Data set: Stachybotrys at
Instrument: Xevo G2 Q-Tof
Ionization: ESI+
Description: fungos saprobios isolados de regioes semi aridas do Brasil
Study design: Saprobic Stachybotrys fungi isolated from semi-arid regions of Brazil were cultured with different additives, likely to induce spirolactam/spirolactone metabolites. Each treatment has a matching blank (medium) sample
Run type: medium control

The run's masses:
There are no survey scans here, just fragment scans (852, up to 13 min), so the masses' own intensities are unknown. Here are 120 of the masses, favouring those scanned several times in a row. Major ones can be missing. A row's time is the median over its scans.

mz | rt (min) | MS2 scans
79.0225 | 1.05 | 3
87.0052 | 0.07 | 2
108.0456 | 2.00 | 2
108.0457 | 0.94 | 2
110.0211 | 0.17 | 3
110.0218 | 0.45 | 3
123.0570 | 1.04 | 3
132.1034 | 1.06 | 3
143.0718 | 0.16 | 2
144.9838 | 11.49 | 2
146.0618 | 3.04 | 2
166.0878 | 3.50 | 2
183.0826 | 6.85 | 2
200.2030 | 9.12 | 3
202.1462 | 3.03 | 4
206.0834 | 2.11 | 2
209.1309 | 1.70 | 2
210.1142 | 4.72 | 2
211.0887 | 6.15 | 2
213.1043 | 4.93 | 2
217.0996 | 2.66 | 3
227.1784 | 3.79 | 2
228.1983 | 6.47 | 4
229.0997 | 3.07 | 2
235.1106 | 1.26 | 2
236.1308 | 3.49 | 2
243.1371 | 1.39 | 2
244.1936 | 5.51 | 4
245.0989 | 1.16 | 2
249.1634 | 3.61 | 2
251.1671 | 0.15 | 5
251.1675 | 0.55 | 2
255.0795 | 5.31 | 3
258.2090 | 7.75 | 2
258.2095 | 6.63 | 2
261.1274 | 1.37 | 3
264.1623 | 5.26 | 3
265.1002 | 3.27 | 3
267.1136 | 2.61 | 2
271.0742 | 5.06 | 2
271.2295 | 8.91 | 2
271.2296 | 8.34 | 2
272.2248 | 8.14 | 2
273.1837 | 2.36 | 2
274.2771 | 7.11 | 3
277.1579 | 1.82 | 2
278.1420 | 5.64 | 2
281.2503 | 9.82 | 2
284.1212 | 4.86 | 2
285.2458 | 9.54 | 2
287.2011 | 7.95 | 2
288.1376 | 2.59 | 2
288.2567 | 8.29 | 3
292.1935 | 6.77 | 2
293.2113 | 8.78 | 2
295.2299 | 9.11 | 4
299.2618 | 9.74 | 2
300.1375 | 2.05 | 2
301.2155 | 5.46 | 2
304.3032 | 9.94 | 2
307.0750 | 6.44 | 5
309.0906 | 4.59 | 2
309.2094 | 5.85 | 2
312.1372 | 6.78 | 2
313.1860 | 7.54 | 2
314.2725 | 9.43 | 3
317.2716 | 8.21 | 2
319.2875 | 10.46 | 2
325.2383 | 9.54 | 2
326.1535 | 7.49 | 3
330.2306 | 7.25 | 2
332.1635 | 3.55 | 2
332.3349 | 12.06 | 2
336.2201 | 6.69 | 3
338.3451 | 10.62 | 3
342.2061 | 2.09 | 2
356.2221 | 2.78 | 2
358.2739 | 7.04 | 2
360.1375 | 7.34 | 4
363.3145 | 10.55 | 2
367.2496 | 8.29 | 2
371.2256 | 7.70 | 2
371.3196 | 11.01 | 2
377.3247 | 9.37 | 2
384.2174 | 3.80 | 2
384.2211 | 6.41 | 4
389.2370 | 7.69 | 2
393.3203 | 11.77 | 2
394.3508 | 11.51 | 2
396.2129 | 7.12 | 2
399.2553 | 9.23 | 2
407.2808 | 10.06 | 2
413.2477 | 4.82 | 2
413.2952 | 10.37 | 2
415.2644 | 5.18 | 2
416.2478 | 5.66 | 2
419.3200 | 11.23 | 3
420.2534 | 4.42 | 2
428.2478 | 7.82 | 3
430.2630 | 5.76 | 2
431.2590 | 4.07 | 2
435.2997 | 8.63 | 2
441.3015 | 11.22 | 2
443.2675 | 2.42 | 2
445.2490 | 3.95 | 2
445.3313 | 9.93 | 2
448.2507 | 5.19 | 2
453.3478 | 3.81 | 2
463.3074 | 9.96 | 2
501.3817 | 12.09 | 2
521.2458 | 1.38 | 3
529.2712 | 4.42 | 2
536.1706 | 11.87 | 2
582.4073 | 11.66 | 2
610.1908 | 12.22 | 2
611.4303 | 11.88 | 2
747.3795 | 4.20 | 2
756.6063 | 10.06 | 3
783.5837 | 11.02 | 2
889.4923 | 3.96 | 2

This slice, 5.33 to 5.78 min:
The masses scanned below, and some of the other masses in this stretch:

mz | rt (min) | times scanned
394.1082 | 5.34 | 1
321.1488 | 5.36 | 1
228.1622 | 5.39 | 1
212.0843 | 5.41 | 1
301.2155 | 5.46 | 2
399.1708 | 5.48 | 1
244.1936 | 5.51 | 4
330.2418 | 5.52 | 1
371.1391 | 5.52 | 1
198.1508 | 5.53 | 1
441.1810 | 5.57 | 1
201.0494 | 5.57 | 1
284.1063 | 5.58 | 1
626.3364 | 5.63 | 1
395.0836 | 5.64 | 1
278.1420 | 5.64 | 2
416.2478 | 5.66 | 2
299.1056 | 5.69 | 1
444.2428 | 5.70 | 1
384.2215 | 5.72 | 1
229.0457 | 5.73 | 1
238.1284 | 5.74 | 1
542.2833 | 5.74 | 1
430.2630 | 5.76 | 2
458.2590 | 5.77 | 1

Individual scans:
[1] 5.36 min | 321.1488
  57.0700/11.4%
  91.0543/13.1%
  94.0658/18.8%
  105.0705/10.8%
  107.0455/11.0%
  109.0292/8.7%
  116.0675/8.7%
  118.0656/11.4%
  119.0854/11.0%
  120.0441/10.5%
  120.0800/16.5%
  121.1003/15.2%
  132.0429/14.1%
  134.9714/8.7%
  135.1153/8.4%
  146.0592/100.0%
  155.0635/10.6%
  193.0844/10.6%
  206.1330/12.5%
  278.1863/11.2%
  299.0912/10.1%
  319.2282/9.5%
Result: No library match. Formula: undetermined. Mass differences fit C8H13NO5 to 118.0656. By mass alone: 121.1003 C9H13+, 120.0800 C8H10N+, 119.0854 C9H11+, 118.0656 C8H8N+, 109.0292 C6H5O2+, 105.0705 C8H9+, 94.0658 C6H8N+, 91.0543 C7H7+, 57.0700 C4H9+.

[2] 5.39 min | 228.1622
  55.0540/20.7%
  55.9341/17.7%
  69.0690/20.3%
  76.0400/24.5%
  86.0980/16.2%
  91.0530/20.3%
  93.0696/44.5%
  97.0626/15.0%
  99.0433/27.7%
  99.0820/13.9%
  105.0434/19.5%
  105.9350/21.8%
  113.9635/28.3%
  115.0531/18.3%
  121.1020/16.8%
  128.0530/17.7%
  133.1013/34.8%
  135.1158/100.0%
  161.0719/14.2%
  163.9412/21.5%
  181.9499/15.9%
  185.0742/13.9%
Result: Best ion formula, uncertain: C12H22NO3+.

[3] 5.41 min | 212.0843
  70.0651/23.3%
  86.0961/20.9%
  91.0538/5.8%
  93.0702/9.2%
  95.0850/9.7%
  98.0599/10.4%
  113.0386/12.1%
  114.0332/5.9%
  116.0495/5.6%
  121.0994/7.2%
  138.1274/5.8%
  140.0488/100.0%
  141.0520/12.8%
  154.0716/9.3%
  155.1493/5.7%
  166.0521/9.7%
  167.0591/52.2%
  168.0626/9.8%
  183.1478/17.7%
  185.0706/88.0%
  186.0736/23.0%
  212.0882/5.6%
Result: C12H10N3O+; most likely C12H9N3O as [M+H]+. No structure assigned.
Structure candidates for C12H9N3O [M+H]+, most likely first:
- 9H-Pyrido[3,4-b]indole-1-carboxamide, NC(=O)c1nccc2c1[nH]c1ccccc12: 0.32
- 9H-pyrido[3,4-b]indole-3-carboxamide, NC(=O)c1cc2c(cn1)[nH]c1ccccc12: 0.11
- 1H-indeno[1,2-b]pyrazine-2-carboxamide, NC(=O)c1cnc2c3ccccc3cc-2[nH]1: 0.05
- none of these: 0.52
Peaks:
- 91.0538 = C7H7+ (loss of C5H3N3O)
- 113.0386 = C9H5+ (loss of C3H5N3O)
- 116.0495 = C8H6N+ (loss of C4H4N2O)
- 140.0488 = C10H6N+ (loss of C2H4N2O)
- 167.0591 = C11H7N2+ (loss of CH3NO)
- 185.0706 = C11H9N2O+ (loss of HCN)

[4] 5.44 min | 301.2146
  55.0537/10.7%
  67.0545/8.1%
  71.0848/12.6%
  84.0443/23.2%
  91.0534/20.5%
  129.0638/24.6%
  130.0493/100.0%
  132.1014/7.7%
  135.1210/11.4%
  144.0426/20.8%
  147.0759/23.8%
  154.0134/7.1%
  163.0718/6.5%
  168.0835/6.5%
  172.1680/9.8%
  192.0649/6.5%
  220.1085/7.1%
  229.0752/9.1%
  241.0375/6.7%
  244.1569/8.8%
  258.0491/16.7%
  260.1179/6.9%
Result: Tentatively Gln-C10:0, CCCCCCCCCC(=O)NC(CCC(N)=O)C(=O)O or a related isomer (C15H28N2O4, [M+H]+). Likely class: Carboxylic acids and derivatives.
Structure candidates for C15H28N2O4 [M+H]+, most likely first:
- Gln-C10:0, CCCCCCCCCC(=O)NC(CCC(N)=O)C(=O)O: 0.22
- none of these: 0.78
Peaks:
- 55.0537 = C4H7+
- 67.0545 = C5H7+
- 71.0848 = C5H11+
- 84.0443 = C4H6NO+
- 91.0534 = C7H7+
- 130.0493 = C5H8NO3+ (loss of C10H21NO)
- 132.1014 = C6H14NO2+ (loss of C9H15NO2)
- 147.0759 = C5H11N2O3+ (loss of C10H18O)
- 163.0718 = C5H11N2O4+ (loss of C10H18)
- 172.1680 = C10H22NO+ (loss of C5H7NO3)

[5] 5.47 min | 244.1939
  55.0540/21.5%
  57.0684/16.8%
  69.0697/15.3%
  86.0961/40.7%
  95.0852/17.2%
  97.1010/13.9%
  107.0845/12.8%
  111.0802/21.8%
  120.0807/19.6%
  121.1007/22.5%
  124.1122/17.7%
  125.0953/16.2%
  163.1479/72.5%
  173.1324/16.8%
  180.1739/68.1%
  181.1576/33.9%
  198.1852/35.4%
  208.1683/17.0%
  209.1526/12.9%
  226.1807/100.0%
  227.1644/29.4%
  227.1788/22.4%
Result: C13H26NO3+; most likely C13H25NO3 as [M+H]+. No structure assigned. Likely class: Fatty Acyls.
Structure candidates for C13H25NO3 [M+H]+, most likely first:
- 13-amino-13-oxotridecanoic acid, NC(=O)CCCCCCCCCCCC(=O)O (in silico): 0.21
- none of these: 0.79
Peaks:
- 55.0540 = C4H7+ (loss of C9H19NO3)
- 69.0697 = C5H9+ (loss of C8H17NO3)
- 86.0961 = C5H12N+ (loss of C8H14O3)
- 95.0852 = C7H11+ (loss of C6H15NO3)
- 97.1010 = C7H13+ (loss of C6H13NO3)
- 107.0845 = C8H11+
- 111.0802 = C7H11O+ (loss of C6H15NO2)
- 120.0807 = C8H10N+
- 121.1007 = C9H13+
- 124.1122 = C8H14N+ (loss of C5H12O3)
- 125.0953 = C8H13O+ (loss of C5H13NO2)
- 163.1479 = C12H19+
- 173.1324 = C13H17+
- 180.1739 = C12H22N+ (loss of CH2O2 + H2O)
- 181.1576 = C12H21O+ (loss of CH5NO2)
- 198.1852 = C12H24NO+ (loss of CH2O2)
- 208.1683 = C13H22NO+ (loss of 2 H2O)
- 209.1526 = C13H21O2+ (loss of H2O + NH3)
- 226.1807 = C13H24NO2+ (loss of H2O)
- 227.1644 = C13H23O3+ (loss of NH3)

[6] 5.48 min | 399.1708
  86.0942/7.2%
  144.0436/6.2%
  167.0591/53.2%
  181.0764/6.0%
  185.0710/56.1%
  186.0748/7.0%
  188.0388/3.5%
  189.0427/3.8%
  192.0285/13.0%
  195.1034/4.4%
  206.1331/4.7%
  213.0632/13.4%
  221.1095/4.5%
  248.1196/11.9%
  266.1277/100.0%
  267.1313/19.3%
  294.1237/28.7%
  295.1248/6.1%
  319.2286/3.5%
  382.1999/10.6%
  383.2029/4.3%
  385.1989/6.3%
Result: C20H23N4O5+; most likely C20H22N4O5 as [M+H]+. No structure assigned.
Structure candidates for C20H22N4O5 [M+H]+, most likely first:
- CC(C)C(NC(=O)c1cc2c(cn1)[nH]c1ccccc12)C(=O)NC(CO)C(=O)O (in silico): 0.20
- none of these: 0.80
Peaks:
- 144.0436 = C9H6NO+
- 167.0591 = C11H7N2+
- 181.0764 = C12H9N2+
- 185.0710 = C11H9N2O+
- 192.0285 = C9H6NO4+
- 213.0632 = C9H11NO5+•
- 248.1196 = C18H16O+•
- 266.1277 = C16H16N3O+ (loss of C4H7NO4)
- 294.1237 = C17H16N3O2+ (loss of C3H7NO3)

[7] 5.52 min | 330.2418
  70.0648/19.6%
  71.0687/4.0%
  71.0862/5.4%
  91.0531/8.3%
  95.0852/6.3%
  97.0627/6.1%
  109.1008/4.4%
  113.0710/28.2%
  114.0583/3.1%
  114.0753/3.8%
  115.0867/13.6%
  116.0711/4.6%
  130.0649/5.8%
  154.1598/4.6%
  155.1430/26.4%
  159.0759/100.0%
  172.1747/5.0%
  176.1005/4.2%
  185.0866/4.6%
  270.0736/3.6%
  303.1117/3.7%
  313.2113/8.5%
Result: C16H31N3O4, [M+H]+: C(CCCCC)CCCC(=O)NC(CCCNC(N)=O)C(=O)O or an isomer (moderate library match).
Peaks:
- 95.0852 = C7H11+
- 113.0710 = C5H9N2O+
- 115.0867 = C5H11N2O+
- 116.0711 = C5H10NO2+
- 154.1598 = C10H20N+ (loss of C6H12N2O4)
- 155.1430 = C10H19O+ (loss of C6H13N3O3)
- 159.0759 = C6H11N2O3+ (loss of C10H21NO)
- 313.2113 = C16H29N2O4+ (loss of NH3)

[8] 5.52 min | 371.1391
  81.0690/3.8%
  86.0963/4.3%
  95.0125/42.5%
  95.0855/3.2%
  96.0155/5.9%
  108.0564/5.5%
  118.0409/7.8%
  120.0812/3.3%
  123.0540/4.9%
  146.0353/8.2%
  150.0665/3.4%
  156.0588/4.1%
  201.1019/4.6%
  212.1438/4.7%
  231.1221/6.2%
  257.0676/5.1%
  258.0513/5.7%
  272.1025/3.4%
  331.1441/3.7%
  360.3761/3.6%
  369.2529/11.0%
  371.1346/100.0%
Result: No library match. Ranked ion formulas (unconfirmed): C18H19N4O5+, score 0.16. By mass alone: 120.0812 C8H10N+, 95.0855 C7H11+, 95.0125 C5H3O2+, 86.0963 C5H12N+.

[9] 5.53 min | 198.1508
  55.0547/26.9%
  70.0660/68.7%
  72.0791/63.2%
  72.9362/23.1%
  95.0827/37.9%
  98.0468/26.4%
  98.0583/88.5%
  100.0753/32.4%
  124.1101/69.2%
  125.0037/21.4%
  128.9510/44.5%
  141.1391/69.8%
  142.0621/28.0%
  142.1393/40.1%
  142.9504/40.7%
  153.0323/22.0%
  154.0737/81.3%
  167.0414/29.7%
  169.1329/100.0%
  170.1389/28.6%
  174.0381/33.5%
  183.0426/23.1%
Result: C11H20NO2+; most likely C11H19NO2 as [M+H]+. No structure assigned. Some main peaks are unassigned, so the spectrum may be mixed.

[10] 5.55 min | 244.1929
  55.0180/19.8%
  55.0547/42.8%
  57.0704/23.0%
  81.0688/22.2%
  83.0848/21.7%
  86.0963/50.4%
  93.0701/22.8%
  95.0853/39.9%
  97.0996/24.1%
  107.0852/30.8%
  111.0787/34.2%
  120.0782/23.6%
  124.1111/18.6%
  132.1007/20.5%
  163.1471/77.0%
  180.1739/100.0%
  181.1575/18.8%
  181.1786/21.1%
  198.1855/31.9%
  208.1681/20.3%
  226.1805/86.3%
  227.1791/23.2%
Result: C13H26NO3+; most likely C13H25NO3 as [M+H]+. No structure assigned.
Peaks:
- 55.0180 = C3H3O+ (loss of C10H23NO2)
- 55.0547 = C4H7+ (loss of C9H19NO3)
- 57.0704 = C4H9+ (loss of C9H17NO3)
- 81.0688 = C6H9+ (loss of C7H17NO3)
- 83.0848 = C6H11+ (loss of C7H15NO3)
- 86.0963 = C5H12N+ (loss of C8H14O3)
- 93.0701 = C7H9+
- 95.0853 = C7H11+ (loss of C6H15NO3)
- 107.0852 = C8H11+
- 124.1111 = C8H14N+ (loss of C5H12O3)
- 132.1007 = C6H14NO2+ (loss of C7H12O)
- 163.1471 = C12H19+
- 180.1739 = C12H22N+ (loss of CH2O2 + H2O)
- 181.1575 = C12H21O+ (loss of CH5NO2)
- 198.1855 = C12H24NO+ (loss of CH2O2)
- 208.1681 = C13H22NO+ (loss of 2 H2O)
- 226.1805 = C13H24NO2+ (loss of H2O)

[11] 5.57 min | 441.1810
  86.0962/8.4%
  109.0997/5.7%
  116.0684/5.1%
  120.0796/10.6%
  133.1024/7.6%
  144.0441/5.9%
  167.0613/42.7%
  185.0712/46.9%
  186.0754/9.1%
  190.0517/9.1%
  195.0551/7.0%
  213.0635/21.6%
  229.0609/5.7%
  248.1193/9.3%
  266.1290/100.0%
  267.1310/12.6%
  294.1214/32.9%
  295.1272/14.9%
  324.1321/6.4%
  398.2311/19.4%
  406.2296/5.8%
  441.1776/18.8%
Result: C22H25N4O6+; most likely C22H24N4O6 as [M+H]+. No structure assigned. Likely class: Carboxylic acids and derivatives. This scan alone may not settle the call.
Structure candidates for C22H24N4O6 [M+H]+, most likely first:
- CC(C)C(NC(=O)c1cc2c(cn1)[nH]c1ccccc12)C(=O)NC(CCC(=O)O)C(=O)O (in silico): 0.19
- none of these: 0.81
Peaks:
- 86.0962 = C5H12N+
- 120.0796 = C8H10N+
- 144.0441 = C9H6NO+
- 185.0712 = C11H9N2O+
- 195.0551 = C12H7N2O+
- 213.0635 = C9H11NO5+•
- 229.0609 = C12H9N2O3+
- 266.1290 = C16H16N3O+ (loss of C6H9NO5)
- 294.1214 = C17H16N3O2+ (loss of C5H9NO4)
- 324.1321 = C18H18N3O3+ (loss of C4H7NO3)
- 441.1776 = C22H25N4O6+ precursor

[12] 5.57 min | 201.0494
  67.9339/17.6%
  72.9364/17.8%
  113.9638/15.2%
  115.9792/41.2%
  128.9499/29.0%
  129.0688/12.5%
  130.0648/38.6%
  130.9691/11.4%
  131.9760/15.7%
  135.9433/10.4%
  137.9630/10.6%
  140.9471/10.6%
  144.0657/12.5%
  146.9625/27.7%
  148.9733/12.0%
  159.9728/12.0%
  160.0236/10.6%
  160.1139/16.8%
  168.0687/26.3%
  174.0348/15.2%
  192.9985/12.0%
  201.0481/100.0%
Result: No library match. Formula: undetermined.

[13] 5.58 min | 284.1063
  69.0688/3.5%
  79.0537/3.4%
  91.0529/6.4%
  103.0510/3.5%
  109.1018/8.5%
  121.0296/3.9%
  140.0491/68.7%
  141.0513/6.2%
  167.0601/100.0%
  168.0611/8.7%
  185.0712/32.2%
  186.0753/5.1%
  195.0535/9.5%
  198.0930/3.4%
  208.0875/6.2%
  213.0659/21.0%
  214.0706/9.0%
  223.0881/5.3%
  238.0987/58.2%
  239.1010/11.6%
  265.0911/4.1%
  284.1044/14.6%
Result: Tentatively 2-(9H-pyrido[3,4-b]indole-3-carbonylamino)propanoic acid, CC(NC(=O)c1cc2c(cn1)[nH]c1ccccc12)C(=O)O (C15H13N3O3, [M+H]+).
Structure candidates for C15H13N3O3 [M+H]+, most likely first:
- 2-(9H-pyrido[3,4-b]indole-3-carbonylamino)propanoic acid, CC(NC(=O)c1cc2c(cn1)[nH]c1ccccc12)C(=O)O: 0.61
- CC(NC(=O)c1nccc2c1[nH]c1ccccc12)C(=O)O (in silico): 0.05
- none of these: 0.34
Peaks:
- 140.0491 = C10H6N+ (loss of C5H8N2O3)
- 167.0601 = C11H7N2+ (loss of C4H7NO3)
- 185.0712 = C11H9N2O+ (loss of C4H5NO2)
- 195.0535 = C12H7N2O+ (loss of C3H7NO2)
- 213.0659 = C12H9N2O2+ (loss of C3H5NO)
- 238.0987 = C14H12N3O+ (loss of CH2O2)
- 284.1044 = C15H14N3O3+ precursor

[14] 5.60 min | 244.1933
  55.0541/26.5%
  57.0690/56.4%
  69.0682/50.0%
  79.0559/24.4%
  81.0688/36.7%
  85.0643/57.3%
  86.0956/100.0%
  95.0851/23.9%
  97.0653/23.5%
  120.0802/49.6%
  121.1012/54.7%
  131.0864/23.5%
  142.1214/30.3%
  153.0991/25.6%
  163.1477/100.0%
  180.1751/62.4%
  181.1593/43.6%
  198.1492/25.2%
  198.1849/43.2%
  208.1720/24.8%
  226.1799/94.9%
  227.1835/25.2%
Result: C13H26NO3+; most likely C13H25NO3 as [M+H]+. No structure assigned.
Peaks:
- 55.0541 = C4H7+ (loss of C9H19NO3)
- 57.0690 = C4H9+ (loss of C9H17NO3)
- 81.0688 = C6H9+ (loss of C7H17NO3)
- 85.0643 = C5H9O+ (loss of C8H17NO2)
- 86.0956 = C5H12N+ (loss of C8H14O3)
- 95.0851 = C7H11+ (loss of C6H15NO3)
- 97.0653 = C6H9O+ (loss of C7H17NO2)
- 120.0802 = C8H10N+
- 121.1012 = C9H13+
- 142.1214 = C8H16NO+ (loss of C5H10O2)
- 163.1477 = C12H19+
- 180.1751 = C12H22N+ (loss of CH2O2 + H2O)
- 181.1593 = C12H21O+ (loss of CH5NO2)
- 198.1492 = C11H20NO2+ (loss of C2H6O)
- 198.1849 = C12H24NO+ (loss of CH2O2)
- 226.1799 = C13H24NO2+ (loss of H2O)

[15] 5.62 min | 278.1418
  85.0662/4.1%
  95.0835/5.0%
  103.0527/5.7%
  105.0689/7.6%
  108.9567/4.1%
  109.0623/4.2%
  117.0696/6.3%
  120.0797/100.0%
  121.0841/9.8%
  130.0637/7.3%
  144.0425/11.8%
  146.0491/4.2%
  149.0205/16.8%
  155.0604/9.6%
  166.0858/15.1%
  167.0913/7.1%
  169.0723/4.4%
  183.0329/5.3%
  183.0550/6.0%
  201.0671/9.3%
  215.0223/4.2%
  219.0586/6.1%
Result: C15H20NO4+; most likely C15H19NO4 as [M+H]+. No structure assigned. Likely class: Carboxylic acids and derivatives.
Peaks:
- 105.0689 = C8H9+ (loss of C7H11NO4)
- 117.0696 = C9H9+ (loss of C6H11NO4)
- 120.0797 = C8H10N+ (loss of C7H10O4)
- 166.0858 = C9H12NO2+ (loss of C6H8O2)

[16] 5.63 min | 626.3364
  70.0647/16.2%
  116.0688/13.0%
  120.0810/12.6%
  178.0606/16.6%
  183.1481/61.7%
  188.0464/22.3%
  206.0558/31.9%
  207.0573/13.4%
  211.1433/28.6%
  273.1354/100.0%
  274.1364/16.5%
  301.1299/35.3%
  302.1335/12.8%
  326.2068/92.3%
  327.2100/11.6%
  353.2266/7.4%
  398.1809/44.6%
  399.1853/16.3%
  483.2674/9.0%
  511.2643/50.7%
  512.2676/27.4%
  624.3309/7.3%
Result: C31H44N7O7+; most likely C31H43N7O7 as [M+H]+. No structure assigned.
Peaks:
- 70.0647 = C4H8N+
- 120.0810 = C8H10N+
- 178.0606 = C8H8N3O2+
- 183.1481 = C10H19N2O+
- 188.0464 = C11H8O3+•
- 206.0558 = C9H8N3O3+
- 211.1433 = C11H19N2O2+
- 301.1299 = C15H17N4O3+
- 398.1809 = C20H24N5O4+
- 512.2676 = C30H34N5O3+

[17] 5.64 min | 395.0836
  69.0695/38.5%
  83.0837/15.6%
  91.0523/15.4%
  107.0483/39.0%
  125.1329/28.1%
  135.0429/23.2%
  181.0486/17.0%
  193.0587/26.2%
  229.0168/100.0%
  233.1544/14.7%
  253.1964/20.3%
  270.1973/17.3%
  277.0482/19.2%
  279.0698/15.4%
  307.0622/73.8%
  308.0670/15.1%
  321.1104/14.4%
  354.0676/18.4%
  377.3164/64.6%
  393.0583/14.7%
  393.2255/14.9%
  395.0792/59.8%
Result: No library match. Formula: undetermined. By mass alone: 125.1329 C9H17+, 69.0695 C5H9+.

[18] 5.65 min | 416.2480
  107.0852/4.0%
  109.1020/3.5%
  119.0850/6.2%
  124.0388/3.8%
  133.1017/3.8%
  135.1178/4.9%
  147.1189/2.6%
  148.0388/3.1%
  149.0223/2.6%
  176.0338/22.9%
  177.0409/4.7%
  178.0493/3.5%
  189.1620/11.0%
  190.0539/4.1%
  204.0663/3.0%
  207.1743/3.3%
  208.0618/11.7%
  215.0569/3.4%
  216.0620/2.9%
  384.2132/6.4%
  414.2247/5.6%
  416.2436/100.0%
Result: C24H34NO5+; most likely C24H33NO5 as [M+H]+. No structure assigned.
Structure candidates for C24H33NO5 [M+H]+, most likely first:
- COC1NC(=O)c2cc(O)c3c(c21)OC1(C3)C(C)CCC2C(C)(C)C(O)CCC21C (in silico): 0.13
- COC1NC(=O)c2cc(O)c3c(c21)OC12CCC(O)C(C)(C)C1CCC(C)C2(C)C3: 0.05
- none of these: 0.82
Peaks:
- 107.0852 = C8H11+
- 109.1020 = C8H13+
- 119.0850 = C9H11+
- 124.0388 = C6H6NO2+
- 133.1017 = C10H13+
- 148.0388 = C8H6NO2+
- 149.0223 = C8H5O3+
- 176.0338 = C9H6NO3+
- 177.0409 = C9H7NO3+•
- 178.0493 = C9H8NO3+
- 204.0663 = C11H10NO3+
- 207.1743 = C14H23O+
- 215.0569 = C12H9NO3+•
- 416.2436 = C24H34NO5+ precursor

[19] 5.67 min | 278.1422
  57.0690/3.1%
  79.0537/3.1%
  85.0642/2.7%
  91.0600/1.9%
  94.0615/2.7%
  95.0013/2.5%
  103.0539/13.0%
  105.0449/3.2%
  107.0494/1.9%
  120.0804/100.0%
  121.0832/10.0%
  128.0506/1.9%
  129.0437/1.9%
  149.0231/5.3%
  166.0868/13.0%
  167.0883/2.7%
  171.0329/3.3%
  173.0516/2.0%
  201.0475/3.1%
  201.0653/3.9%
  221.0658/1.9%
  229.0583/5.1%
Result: Best ion formula, uncertain: C15H20NO4+. Likely class: Carboxylic acids and derivatives.
Peaks:
- 103.0539 = C8H7+ (loss of C7H13NO4)
- 120.0804 = C8H10N+ (loss of C7H10O4)
- 149.0231 = C8H5O3+ (loss of C7H15NO)
- 166.0868 = C9H12NO2+ (loss of C6H8O2)

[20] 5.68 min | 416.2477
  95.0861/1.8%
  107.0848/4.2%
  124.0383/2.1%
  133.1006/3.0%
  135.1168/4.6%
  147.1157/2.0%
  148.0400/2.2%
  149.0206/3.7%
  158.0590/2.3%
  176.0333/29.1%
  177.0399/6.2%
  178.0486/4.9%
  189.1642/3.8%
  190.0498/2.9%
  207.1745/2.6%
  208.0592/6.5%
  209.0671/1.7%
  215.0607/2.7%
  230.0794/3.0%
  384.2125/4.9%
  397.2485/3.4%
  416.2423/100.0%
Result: C24H34NO5+; most likely C24H33NO5 as [M+H]+. No structure assigned.
Structure candidates for C24H33NO5 [M+H]+, most likely first:
- COC1NC(=O)c2cc(O)c3c(c21)OC1(C3)C(C)CCC2C(C)(C)C(O)CCC21C (in silico): 0.13
- COC1NC(=O)c2cc(O)c3c(c21)OC12CCC(O)C(C)(C)C1CCC(C)C2(C)C3: 0.05
- none of these: 0.82
Peaks:
- 95.0861 = C7H11+
- 107.0848 = C8H11+
- 124.0383 = C6H6NO2+
- 133.1006 = C10H13+
- 135.1168 = C10H15+
- 147.1157 = C11H15+
- 148.0400 = C8H6NO2+
- 158.0590 = C10H8NO+
- 176.0333 = C9H6NO3+
- 178.0486 = C9H8NO3+
- 189.1642 = C14H21+
- 190.0498 = C10H8NO3+
- 207.1745 = C14H23O+
- 208.0592 = C10H10NO4+
- 230.0794 = C13H12NO3+ (loss of C11H22O2)
- 416.2423 = C24H34NO5+ precursor

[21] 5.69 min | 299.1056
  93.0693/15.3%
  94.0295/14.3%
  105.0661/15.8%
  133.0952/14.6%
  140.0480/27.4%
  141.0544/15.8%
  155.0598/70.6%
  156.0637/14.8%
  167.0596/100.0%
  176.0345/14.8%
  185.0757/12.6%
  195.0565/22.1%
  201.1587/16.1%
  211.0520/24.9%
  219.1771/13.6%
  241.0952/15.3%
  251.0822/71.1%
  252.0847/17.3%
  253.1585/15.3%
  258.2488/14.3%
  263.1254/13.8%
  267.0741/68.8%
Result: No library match. Ranked ion formulas (unconfirmed): C16H15N2O4+, score 0.63. The first would be C16H14N2O4 as [M+H]+. If C16H15N2O4+: assigned ions: 267.0741 C15H11N2O3+, 251.0822 C15H11N2O2+, 241.0952 C14H13N2O2+, 176.0345 C9H6NO3+, 167.0596 C11H7N2+, 155.0598 C10H7N2+, 141.0544 C7H9O3+, 140.0480 C10H6N+, 94.0295 C5H4NO+, 93.0693 C7H9+. Mass differences fit C5H8O4 to 167.0596.

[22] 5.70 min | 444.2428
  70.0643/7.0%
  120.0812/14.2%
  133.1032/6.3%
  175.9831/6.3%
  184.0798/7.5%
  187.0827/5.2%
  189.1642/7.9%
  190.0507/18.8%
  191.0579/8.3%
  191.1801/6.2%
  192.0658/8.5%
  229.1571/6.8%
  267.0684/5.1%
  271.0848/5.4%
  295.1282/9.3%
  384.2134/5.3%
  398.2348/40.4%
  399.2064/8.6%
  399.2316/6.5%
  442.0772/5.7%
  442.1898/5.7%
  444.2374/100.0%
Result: C25H34NO6+; most likely C25H33NO6 as [M+H]+. No structure assigned.

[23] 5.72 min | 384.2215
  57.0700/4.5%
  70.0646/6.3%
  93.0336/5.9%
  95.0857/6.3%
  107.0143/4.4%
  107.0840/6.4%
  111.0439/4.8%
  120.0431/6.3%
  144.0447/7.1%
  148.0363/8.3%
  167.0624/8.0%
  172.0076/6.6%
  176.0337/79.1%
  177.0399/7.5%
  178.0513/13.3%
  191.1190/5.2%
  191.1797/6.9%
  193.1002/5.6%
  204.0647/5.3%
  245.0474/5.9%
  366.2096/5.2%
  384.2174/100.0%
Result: Best ion formula, uncertain: C23H30NO4+.
Peaks:
- 57.0700 = C4H9+
- 70.0646 = C4H8N+
- 93.0336 = C6H5O+
- 95.0857 = C7H11+
- 111.0439 = C6H7O2+
- 120.0431 = C7H6NO+
- 144.0447 = C9H6NO+
- 176.0337 = C9H6NO3+
- 191.1797 = C14H23+ (loss of C9H7NO4)
- 193.1002 = C15H13+ (loss of C8H17NO4)
- 204.0647 = C11H10NO3+ (loss of C12H20O)
- 384.2174 = C23H30NO4+ precursor

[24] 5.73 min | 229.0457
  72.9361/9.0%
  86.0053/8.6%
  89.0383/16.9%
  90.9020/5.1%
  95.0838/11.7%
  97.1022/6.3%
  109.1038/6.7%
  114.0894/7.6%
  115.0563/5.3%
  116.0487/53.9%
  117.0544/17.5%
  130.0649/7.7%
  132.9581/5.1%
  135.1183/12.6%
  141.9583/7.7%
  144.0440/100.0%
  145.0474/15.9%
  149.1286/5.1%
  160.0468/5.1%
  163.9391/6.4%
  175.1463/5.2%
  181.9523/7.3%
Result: Tentatively Indothiazinone, O=C(c1nccs1)c1c[nH]c2ccccc12 (C12H8N2OS, [M+H]+).
Structure candidates for C12H8N2OS [M+H]+, most likely first:
- Indothiazinone, O=C(c1nccs1)c1c[nH]c2ccccc12: 0.68
- none of these: 0.32
Peaks:
- 86.0053 = C3H4NS+ (loss of C9H5NO)
- 89.0383 = C7H5+ (loss of C5H4N2OS)
- 116.0487 = C8H6N+ (loss of C4H3NOS)
- 130.0649 = C9H8N+ (loss of C3HNOS)
- 144.0440 = C9H6NO+ (loss of C3H3NS)

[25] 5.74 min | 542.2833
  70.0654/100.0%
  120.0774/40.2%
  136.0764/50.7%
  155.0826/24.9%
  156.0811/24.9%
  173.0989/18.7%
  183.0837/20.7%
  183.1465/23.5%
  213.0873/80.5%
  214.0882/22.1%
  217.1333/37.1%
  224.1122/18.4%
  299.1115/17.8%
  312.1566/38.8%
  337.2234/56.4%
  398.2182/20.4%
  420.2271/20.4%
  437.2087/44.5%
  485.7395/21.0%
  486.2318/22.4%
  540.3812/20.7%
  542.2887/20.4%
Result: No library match. Formula: undetermined. By mass alone: 156.0811 C11H10N+, 136.0764 C8H10NO+, 70.0654 C4H8N+.

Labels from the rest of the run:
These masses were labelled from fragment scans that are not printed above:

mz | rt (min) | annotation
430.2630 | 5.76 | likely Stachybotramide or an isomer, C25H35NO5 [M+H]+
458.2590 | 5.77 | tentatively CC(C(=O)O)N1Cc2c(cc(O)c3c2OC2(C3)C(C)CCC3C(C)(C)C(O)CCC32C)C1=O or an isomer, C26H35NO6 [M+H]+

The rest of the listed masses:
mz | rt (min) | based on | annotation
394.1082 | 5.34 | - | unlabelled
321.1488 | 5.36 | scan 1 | unlabelled
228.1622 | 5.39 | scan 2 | tentatively C12H22NO3+
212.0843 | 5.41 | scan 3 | probably C12H9N3O [M+H]+
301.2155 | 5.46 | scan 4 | tentatively Gln-C10:0 or an isomer, C15H28N2O4 [M+H]+
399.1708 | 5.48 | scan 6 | probably C20H22N4O5 [M+H]+
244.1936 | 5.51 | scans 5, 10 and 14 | probably C13H25NO3 [M+H]+
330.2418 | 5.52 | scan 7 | tentatively CCCCCCCCCC(=O)NC(CCCNC(N)=O)C(=O)O or an isomer, C16H31N3O4 [M+H]+
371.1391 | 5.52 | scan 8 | unlabelled
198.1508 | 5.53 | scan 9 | probably C11H19NO2 [M+H]+ (the spectrum may be mixed)
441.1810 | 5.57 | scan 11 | probably C22H24N4O6 [M+H]+
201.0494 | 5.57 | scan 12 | unlabelled
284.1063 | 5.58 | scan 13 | tentatively 2-(9H-pyrido[3,4-b]indole-3-carbonylamino)propanoic acid, C15H13N3O3 [M+H]+
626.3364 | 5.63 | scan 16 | probably C31H43N7O7 [M+H]+
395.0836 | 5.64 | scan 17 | unlabelled
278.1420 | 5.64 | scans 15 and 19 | probably C15H19NO4 [M+H]+
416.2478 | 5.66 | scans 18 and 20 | probably C24H33NO5 [M+H]+
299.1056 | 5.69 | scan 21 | unlabelled
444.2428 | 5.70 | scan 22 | probably C25H33NO6 [M+H]+
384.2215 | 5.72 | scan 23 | tentatively C23H30NO4+
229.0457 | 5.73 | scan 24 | tentatively Indothiazinone, C12H8N2OS [M+H]+
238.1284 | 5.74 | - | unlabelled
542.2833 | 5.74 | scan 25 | unlabelled